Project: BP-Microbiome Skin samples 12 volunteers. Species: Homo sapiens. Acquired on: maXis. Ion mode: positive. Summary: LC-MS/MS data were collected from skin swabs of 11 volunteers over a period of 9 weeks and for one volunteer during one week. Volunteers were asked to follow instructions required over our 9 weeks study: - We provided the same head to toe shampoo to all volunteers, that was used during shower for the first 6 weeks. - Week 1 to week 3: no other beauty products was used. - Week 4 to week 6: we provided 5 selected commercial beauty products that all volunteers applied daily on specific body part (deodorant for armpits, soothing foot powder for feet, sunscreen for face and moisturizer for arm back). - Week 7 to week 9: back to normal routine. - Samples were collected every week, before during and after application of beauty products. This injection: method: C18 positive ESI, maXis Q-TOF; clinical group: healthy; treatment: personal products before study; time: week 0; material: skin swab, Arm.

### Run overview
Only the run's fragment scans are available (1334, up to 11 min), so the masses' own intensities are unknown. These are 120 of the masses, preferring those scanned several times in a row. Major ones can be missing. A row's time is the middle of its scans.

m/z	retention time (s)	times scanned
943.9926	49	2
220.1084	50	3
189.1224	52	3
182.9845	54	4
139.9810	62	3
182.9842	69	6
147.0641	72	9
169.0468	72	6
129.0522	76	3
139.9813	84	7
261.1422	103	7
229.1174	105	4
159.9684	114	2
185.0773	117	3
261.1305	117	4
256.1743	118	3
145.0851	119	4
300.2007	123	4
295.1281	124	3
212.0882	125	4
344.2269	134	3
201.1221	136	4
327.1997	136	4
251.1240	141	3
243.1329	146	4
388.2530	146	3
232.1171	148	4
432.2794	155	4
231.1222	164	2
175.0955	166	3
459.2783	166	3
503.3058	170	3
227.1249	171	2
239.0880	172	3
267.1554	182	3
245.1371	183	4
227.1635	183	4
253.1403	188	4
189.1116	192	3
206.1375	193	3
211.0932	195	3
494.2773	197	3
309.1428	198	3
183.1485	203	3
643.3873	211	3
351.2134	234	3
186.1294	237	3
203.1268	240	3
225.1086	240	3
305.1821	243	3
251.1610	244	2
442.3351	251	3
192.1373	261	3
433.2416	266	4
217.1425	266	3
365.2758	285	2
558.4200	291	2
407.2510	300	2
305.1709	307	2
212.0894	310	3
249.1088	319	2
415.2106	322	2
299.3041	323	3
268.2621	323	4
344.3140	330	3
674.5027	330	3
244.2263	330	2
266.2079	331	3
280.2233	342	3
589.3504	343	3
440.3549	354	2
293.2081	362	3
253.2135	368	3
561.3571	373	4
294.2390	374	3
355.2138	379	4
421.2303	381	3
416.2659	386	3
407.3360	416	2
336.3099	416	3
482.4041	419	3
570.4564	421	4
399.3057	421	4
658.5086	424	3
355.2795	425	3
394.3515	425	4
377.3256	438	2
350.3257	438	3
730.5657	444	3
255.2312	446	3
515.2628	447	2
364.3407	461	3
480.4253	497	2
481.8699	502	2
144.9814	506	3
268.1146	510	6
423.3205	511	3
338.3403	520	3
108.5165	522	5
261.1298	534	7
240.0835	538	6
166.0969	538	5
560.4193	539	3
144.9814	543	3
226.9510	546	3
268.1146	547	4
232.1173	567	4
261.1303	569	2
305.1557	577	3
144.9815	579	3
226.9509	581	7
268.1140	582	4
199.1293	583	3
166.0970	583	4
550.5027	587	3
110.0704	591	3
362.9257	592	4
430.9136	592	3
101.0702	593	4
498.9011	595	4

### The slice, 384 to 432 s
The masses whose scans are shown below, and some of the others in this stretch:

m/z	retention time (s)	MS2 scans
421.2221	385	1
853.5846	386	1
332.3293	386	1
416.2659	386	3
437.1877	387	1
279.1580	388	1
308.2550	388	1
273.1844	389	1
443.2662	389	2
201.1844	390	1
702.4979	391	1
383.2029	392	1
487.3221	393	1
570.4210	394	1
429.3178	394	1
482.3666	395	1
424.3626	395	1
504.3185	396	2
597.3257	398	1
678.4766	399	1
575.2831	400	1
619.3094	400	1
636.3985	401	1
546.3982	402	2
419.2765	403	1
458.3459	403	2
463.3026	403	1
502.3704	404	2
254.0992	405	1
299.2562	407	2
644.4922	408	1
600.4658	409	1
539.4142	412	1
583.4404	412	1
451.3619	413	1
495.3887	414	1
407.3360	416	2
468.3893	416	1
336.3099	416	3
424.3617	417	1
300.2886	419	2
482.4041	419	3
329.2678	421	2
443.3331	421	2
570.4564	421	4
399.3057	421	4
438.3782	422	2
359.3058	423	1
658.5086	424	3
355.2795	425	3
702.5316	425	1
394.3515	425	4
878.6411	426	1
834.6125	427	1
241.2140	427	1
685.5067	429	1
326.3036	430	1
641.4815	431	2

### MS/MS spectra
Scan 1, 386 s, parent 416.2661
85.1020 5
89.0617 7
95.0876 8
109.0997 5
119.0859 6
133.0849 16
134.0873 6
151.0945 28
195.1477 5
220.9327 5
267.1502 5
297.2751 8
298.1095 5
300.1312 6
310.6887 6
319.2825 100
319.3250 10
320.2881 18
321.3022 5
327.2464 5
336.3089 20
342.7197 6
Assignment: [M+NH4]+ of C18H38O7S; a weak lead is 2-[2-(2-dodecoxyethoxy)ethoxy]ethyl hydrogen sulfate, CCCCCCCCCCCCOCCOCCOCCOS(=O)(=O)O or something close to it. This scan alone may not settle the call.
Peaks:
  85.1020 = C6H13+
  109.0997 = C8H13+
  119.0859 = C9H11+
  133.0849 = C6H13O3+
  319.2825 = C18H39O4+

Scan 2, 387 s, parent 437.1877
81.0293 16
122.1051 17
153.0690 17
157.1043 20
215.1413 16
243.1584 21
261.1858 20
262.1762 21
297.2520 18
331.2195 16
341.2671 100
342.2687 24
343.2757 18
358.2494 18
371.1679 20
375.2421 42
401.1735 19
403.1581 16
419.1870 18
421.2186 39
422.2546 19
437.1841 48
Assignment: No confident formula. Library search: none.

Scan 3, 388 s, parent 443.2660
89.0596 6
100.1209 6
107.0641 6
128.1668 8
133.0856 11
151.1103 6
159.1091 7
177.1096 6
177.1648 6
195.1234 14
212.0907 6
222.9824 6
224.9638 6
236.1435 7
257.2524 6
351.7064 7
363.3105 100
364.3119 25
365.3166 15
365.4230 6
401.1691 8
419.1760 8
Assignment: Likely formula C20H42O8S ([M+H]+, ion C20H43O8S+). This scan alone may not settle the call.
Possible structures for C20H42O8S [M+H]+ (probability):
  CCCCCCCCCCCCOCCOCCOCCOCCOS(=O)(=O)O (0.36)
  none of these (0.64)
Peaks:
  89.0596 = C4H9O2+
  133.0856 = C6H13O3+
  151.1103 = C10H15O+
  177.1648 = C13H21+
  195.1234 = C8H19O5+
  363.3105 = C20H43O5+

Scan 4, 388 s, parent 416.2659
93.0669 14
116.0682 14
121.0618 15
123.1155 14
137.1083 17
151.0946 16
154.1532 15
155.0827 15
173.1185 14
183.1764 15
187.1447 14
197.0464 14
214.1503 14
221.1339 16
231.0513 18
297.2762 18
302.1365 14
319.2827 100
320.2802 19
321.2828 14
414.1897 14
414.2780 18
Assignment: Tentative composition C18H42NO7S+. This scan alone may not settle the call.

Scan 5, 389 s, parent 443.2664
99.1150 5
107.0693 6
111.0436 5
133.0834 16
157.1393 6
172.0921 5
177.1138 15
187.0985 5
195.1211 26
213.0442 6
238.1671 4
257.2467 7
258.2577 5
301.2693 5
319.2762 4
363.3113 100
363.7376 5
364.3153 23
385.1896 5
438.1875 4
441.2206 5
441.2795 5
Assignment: Likely CCCCCCCCCCCCOCCOCCOCCOCCOS(=O)(=O)O or a close isomer (C20H42O8S, [M+H]+).
Peaks:
  107.0693 = C4H11O3+
  111.0436 = C6H7O2+
  213.0442 = C6H13O6S+
  257.2467 = C16H33O2+
  363.3113 = C20H43O5+
  385.1896 = C16H33O8S+

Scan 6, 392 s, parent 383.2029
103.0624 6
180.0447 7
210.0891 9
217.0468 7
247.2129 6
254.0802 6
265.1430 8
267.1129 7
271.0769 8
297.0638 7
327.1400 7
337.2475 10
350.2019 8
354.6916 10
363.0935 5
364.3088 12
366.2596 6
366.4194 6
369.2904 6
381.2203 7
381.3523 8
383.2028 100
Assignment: Tentative composition C18H32NaO7+. This ion alone may not settle the call.

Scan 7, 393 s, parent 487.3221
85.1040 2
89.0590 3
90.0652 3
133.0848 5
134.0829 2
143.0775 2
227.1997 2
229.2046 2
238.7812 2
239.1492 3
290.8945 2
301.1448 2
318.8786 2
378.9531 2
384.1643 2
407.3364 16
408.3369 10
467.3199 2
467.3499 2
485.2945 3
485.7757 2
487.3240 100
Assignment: Tentative composition C24H48NaO8+. This ion alone may not settle the call.

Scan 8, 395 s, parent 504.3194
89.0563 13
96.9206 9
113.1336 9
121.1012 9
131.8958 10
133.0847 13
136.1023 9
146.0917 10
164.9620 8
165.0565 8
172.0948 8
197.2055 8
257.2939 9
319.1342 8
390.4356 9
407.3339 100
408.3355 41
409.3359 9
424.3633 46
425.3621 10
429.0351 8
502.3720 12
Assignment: [M+NH4]+ of C22H46O9S; a weak lead is C12-alkyl-5-ethoxy-sulfate, CCCCCCCCCCCCOCCOCCOCCOCCOCCOS(=O)(=O)O or something close to it. This scan alone may not settle the call.
Peaks:
  113.1336 = C8H17+
  121.1012 = C9H13+
  133.0847 = C6H13O3+
  165.0565 = C6H13O3S+
  407.3339 = C22H47O6+

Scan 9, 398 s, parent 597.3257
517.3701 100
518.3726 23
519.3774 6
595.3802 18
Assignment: [M+Na]+ of C26H54O11S; a weak lead is CCCCCCCCCCCCOCCOCCOCCOCCOCCOCCOCCOS(=O)(=O)O or something close to it.
Peaks:
  517.3701 = C26H54NaO8+

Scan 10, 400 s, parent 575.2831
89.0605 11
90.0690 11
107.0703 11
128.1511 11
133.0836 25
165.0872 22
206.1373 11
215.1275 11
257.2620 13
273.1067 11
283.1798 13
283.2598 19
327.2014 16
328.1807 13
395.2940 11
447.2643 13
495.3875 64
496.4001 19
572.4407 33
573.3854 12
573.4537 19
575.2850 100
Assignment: Fragments with one fitting formula: 107.0703 C4H11O3+, 89.0605 C4H9O2+. Often a marker: 89.0605 (polyethylene glycol unit); isomers are possible. No confident formula. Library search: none.

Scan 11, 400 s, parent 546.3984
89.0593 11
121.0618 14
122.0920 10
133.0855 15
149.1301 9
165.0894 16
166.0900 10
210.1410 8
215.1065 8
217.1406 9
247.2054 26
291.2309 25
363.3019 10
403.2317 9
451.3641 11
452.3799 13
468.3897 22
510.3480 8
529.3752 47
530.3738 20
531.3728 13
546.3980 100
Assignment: Tentative composition C29H56NO8+.

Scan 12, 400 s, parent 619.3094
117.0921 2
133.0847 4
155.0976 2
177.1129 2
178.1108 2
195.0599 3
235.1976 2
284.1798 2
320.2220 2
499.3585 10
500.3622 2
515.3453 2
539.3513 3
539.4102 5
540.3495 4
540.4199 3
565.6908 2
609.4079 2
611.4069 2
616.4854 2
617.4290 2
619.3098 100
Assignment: Appears at about the same time as scan 9, and the two masses fit one molecule, C26H54O11S, as [M+Na]+ there and [M+2Na-H]+ here. Going by this scan only: Losses from the precursor: SO3 to 539.3513. Fragments with one fitting formula: 117.0921 C6H13O2+. No confident formula. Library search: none.

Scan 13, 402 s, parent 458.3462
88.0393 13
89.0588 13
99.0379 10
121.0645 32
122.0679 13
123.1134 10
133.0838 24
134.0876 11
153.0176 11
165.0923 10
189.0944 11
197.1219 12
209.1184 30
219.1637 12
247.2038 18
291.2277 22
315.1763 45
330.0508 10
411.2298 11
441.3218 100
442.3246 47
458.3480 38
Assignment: Tentative composition C25H48NO6+. This scan alone may not settle the call.
Possible structures for C25H44O6 [M+NH4]+ (probability):
  CCCCCCCCCc1ccc(OCCOCCOCCOCCOCCO)cc1 (0.24)
  CCCCCCCCCc1ccccc1OCCOCCOCCOCCOCCO (0.04)
  none of these (0.72)
Peaks:
  121.0645 = C8H9O+
  153.0176 = C7H5O4+
  165.0923 = C10H13O2+
  209.1184 = C12H17O3+
  247.2038 = C17H27O+
  441.3218 = C25H45O6+
  458.3480 = precursor

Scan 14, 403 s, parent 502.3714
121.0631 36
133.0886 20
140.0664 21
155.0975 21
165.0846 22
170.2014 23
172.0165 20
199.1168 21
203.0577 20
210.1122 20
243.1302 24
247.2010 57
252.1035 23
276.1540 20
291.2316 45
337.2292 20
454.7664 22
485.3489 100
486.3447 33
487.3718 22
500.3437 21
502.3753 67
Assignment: Tentative composition C27H52NO7+. This scan alone may not settle the call. Some main peaks are unassigned, so the spectrum may be mixed.

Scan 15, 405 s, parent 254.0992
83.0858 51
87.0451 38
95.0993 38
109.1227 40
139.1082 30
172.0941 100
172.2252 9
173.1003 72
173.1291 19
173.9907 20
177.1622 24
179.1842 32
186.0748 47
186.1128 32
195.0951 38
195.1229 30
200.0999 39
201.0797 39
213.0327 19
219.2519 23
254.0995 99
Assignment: Fragments with one fitting formula: 87.0451 C4H7O2+, 83.0858 C6H11+. No confident formula. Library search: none.

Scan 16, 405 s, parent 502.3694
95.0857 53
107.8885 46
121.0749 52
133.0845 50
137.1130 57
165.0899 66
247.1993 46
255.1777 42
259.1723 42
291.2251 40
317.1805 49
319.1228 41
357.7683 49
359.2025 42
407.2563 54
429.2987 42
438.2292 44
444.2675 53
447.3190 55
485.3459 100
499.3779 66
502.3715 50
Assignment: Tentative composition C27H52NO7+. This scan alone may not settle the call. Some main peaks are unassigned, so the spectrum may be mixed.

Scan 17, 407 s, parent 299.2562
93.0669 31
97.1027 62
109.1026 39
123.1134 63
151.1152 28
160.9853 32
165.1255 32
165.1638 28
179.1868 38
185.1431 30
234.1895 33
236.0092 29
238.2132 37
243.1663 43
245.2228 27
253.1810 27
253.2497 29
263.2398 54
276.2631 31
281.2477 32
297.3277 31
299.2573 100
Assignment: Tentative composition C18H35O3+. This scan alone may not settle the call. Some main peaks are unassigned, so the spectrum may be mixed.

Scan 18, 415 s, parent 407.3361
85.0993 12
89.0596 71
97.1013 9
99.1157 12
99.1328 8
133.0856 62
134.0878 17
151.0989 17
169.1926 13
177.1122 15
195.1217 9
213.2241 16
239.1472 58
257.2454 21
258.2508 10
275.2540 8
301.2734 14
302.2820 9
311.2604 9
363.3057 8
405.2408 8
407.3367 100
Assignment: [M+H]+ of C22H46O6; a weak lead is Laureth-5, CCCCCCCCCCCCOCCOCCOCCOCCOCCO or something close to it.
Peaks:
  97.1013 = C7H13+
  99.1157 = C7H15+
  195.1217 = C8H19O5+
  239.1472 = C10H23O6+
  257.2454 = C16H33O2+
  301.2734 = C18H37O3+
  311.2604 = C19H35O3+
  407.3367 = precursor

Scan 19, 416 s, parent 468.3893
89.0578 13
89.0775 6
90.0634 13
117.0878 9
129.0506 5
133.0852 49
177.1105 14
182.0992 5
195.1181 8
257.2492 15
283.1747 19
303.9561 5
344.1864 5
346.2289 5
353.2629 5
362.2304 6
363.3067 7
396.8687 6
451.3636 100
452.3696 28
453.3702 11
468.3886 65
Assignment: Likely formula C24H50O7 ([M+NH4]+, ion C24H54NO7+). This scan alone may not settle the call.
Possible structures for C24H50O7 [M+NH4]+ (probability):
  Hexaethylene glycol monododecyl ether, CCCCCCCCCCCCOCCOCCOCCOCCOCCOCCO (0.24)
  CC(C)CC(C)CC(OCCOCCOCCOCCOCCOCCO)C(C)(C)C (0.03)
  none of these (0.73)
Peaks:
  257.2492 = C16H33O2+
  283.1747 = C12H27O7+
  451.3636 = C24H51O7+
  468.3886 = precursor

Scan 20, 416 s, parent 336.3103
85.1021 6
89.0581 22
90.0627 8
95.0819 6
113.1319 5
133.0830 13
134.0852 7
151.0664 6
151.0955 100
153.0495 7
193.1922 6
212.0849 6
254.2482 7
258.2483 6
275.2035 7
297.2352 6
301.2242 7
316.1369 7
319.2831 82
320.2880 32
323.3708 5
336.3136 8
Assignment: [M+NH4]+ of C18H38O4; a weak lead is Triethylene Glycol Monododecyl Ether, CCCCCCCCCCCCOCCOCCOCCO or something close to it. This scan alone may not settle the call.
Peaks:
  85.1021 = C6H13+
  113.1319 = C8H17+
  151.0955 = C6H15O4+
  254.2482 = C16H32NO+
  319.2831 = C18H39O4+
  336.3136 = precursor

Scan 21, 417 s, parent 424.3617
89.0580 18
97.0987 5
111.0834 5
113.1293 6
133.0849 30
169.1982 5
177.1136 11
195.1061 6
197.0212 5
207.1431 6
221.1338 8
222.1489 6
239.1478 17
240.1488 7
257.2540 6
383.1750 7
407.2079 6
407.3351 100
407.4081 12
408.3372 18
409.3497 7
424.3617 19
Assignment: Elutes with scan 18, and together they fit one molecule, C22H46O6, as [M+H]+ there and [M+NH4]+ here. Likely Laureth-5, CCCCCCCCCCCCOCCOCCOCCOCCOCCO or a close isomer (C22H46O6, [M+NH4]+).
Peaks:
  239.1478 = C10H23O6+
  407.3351 = C22H47O6+
  424.3617 = precursor

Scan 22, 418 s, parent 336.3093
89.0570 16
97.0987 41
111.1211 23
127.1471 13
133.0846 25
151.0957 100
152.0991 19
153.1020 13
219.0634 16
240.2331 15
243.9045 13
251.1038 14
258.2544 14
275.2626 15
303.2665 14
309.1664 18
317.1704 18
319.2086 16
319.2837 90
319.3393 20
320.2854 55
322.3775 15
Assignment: Tentative composition C18H42NO4+. This scan alone may not settle the call. Some main peaks are unassigned, so the spectrum may be mixed.

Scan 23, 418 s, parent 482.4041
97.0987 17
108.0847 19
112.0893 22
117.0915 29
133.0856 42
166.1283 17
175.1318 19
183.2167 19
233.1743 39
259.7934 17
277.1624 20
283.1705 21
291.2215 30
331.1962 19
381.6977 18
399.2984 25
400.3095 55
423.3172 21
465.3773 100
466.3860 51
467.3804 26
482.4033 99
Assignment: The ion is C25H56NO7+. This scan alone may not settle the call.

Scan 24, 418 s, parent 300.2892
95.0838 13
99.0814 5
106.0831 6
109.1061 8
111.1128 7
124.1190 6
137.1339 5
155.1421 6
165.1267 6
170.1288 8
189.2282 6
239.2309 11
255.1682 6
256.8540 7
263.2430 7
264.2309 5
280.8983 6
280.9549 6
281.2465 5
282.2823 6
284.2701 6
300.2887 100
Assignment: Tentative composition C18H38NO2+.

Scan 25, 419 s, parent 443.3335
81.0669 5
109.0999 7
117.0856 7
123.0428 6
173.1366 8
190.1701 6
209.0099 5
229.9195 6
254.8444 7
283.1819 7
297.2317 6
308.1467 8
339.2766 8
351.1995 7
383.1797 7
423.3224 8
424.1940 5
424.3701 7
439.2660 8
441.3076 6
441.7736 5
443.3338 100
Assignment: The ion is C23H48NaO6+. This ion alone may not settle the call.

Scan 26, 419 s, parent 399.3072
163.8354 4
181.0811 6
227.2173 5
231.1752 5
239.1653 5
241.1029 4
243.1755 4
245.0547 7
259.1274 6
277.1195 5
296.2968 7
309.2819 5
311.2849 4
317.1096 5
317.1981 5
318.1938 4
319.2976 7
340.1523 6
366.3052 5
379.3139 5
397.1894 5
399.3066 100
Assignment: The ion is C21H44NaO5+. This ion alone may not settle the call.

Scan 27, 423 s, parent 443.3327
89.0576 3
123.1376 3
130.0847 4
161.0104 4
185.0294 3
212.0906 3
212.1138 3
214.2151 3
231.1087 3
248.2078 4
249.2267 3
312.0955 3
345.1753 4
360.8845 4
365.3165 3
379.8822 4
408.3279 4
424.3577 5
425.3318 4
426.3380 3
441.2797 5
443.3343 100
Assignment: The ion is C23H48NaO6+. This ion alone may not settle the call.

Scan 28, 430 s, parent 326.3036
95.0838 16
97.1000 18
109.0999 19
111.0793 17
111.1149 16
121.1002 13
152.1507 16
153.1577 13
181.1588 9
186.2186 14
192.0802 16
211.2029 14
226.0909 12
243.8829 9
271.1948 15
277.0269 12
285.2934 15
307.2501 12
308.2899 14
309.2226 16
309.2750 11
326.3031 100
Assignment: Tentative composition C20H40NO2+.

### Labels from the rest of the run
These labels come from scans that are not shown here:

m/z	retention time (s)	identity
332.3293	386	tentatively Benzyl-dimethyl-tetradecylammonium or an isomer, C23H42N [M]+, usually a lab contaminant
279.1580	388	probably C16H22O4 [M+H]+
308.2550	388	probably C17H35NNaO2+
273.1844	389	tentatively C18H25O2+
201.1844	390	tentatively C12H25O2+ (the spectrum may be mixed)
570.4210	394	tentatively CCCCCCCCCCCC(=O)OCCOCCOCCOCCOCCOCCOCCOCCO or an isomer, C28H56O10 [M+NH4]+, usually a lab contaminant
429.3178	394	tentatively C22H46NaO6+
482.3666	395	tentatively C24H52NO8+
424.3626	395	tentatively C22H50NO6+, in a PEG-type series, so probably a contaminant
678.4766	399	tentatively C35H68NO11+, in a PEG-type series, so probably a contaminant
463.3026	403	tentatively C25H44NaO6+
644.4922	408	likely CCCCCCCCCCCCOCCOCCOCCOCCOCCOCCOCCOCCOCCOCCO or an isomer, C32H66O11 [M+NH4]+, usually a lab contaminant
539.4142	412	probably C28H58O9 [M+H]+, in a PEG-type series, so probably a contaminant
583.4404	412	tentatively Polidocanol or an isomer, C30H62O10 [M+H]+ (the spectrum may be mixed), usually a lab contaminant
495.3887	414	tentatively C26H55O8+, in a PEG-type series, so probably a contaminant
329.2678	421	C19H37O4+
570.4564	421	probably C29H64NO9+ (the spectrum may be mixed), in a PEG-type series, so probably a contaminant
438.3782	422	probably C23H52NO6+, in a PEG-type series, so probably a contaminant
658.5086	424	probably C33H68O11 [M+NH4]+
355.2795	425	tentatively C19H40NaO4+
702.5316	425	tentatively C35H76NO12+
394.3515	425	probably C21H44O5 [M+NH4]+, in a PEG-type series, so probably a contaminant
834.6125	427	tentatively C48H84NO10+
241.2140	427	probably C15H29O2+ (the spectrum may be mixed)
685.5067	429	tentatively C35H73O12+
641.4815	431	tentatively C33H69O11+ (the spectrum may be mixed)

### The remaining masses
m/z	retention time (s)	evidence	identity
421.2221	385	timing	probably [M+Na]+ of the molecule that gives 416.2659 (C18H38O7S), usually a lab contaminant
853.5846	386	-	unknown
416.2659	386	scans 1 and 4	tentatively 2-[2-(2-dodecoxyethoxy)ethoxy]ethyl hydrogen sulfate or an isomer, C18H38O7S [M+NH4]+, usually a lab contaminant
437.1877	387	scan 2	unknown
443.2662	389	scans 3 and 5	likely CCCCCCCCCCCCOCCOCCOCCOCCOS(=O)(=O)O or an isomer, C20H42O8S [M+H]+, usually a lab contaminant
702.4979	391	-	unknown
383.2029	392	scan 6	tentatively C18H32NaO7+
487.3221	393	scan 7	tentatively C24H48NaO8+
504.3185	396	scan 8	tentatively C12-alkyl-5-ethoxy-sulfate or an isomer, C22H46O9S [M+NH4]+, usually a lab contaminant
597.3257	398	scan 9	tentatively CCCCCCCCCCCCOCCOCCOCCOCCOCCOCCOCCOS(=O)(=O)O or an isomer, C26H54O11S [M+Na]+, usually a lab contaminant
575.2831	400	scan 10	unknown
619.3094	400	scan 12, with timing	probably [M+2Na-H]+ of the molecule that gives 597.3257 (tentatively CCCCCCCCCCCCOCCOCCOCCOCCOCCOCCOCCOS(=O)(=O)O or an isomer), usually a lab contaminant
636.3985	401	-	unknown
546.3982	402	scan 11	tentatively C29H56NO8+, in a PEG-type series, so probably a contaminant
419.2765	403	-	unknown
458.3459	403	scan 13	tentatively C25H48NO6+, in a PEG-type series, so probably a contaminant
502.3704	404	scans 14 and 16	tentatively C27H52NO7+ (the spectrum may be mixed), in a PEG-type series, so probably a contaminant
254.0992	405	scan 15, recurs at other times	unknown (perhaps background, or a peak's tail)
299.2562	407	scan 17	tentatively C18H35O3+ (the spectrum may be mixed)
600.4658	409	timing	probably [M+NH4]+ of the molecule that gives 583.4404 (tentatively Polidocanol or an isomer), usually a lab contaminant
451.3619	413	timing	probably [M+H]+ of the molecule that gives 468.3893 (C24H50O7), in a PEG-type series, so probably a contaminant
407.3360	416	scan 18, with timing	probably [M+H]+ of the molecule that gives 424.3617 (likely Laureth-5 or an isomer), usually a lab contaminant
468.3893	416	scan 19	probably C24H50O7 [M+NH4]+, in a PEG-type series, so probably a contaminant
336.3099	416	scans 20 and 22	tentatively Triethylene Glycol Monododecyl Ether or an isomer, C18H38O4 [M+NH4]+, usually a lab contaminant
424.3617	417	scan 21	likely Laureth-5 or an isomer, C22H46O6 [M+NH4]+, usually a lab contaminant
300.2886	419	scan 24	tentatively C18H38NO2+
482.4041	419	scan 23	probably C25H56NO7+, in a PEG-type series, so probably a contaminant
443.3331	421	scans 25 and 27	probably C23H48NaO6+
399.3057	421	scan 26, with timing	probably [M+Na]+ of the molecule that gives 394.3515 (C21H44O5), in a PEG-type series, so probably a contaminant
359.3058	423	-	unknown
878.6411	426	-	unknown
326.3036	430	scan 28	tentatively C20H40NO2+

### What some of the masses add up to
- At 386 s, 2 masses probably come from one molecule, tentatively 2-[2-(2-dodecoxyethoxy)ethoxy]ethyl hydrogen sulfate or an isomer (C18H38O7S), usually a lab contaminant: 416.2659 [M+NH4]+ and 421.2221 [M+Na]+.
- At 398 s, 2 masses probably come from one molecule, tentatively CCCCCCCCCCCCOCCOCCOCCOCCOCCOCCOCCOS(=O)(=O)O or an isomer (C26H54O11S), usually a lab contaminant: 597.3257 [M+Na]+ and 619.3094 [M+2Na-H]+.
- At 412 s, 2 masses probably come from one molecule, tentatively Polidocanol or an isomer (C30H62O10), usually a lab contaminant: 583.4404 [M+H]+ and 600.4658 [M+NH4]+.
- At 416 s, 2 masses probably come from one molecule, C24H50O7, in a PEG-type series, so probably a contaminant: 468.3893 [M+NH4]+ and 451.3619 [M+H]+.
- At 417 s, 2 masses probably come from one molecule, likely Laureth-5 or an isomer (C22H46O6), usually a lab contaminant: 424.3617 [M+NH4]+ and 407.3360 [M+H]+.
- At 425 s, 2 masses probably come from one molecule, C21H44O5, in a PEG-type series, so probably a contaminant: 394.3515 [M+NH4]+ and 399.3057 [M+Na]+.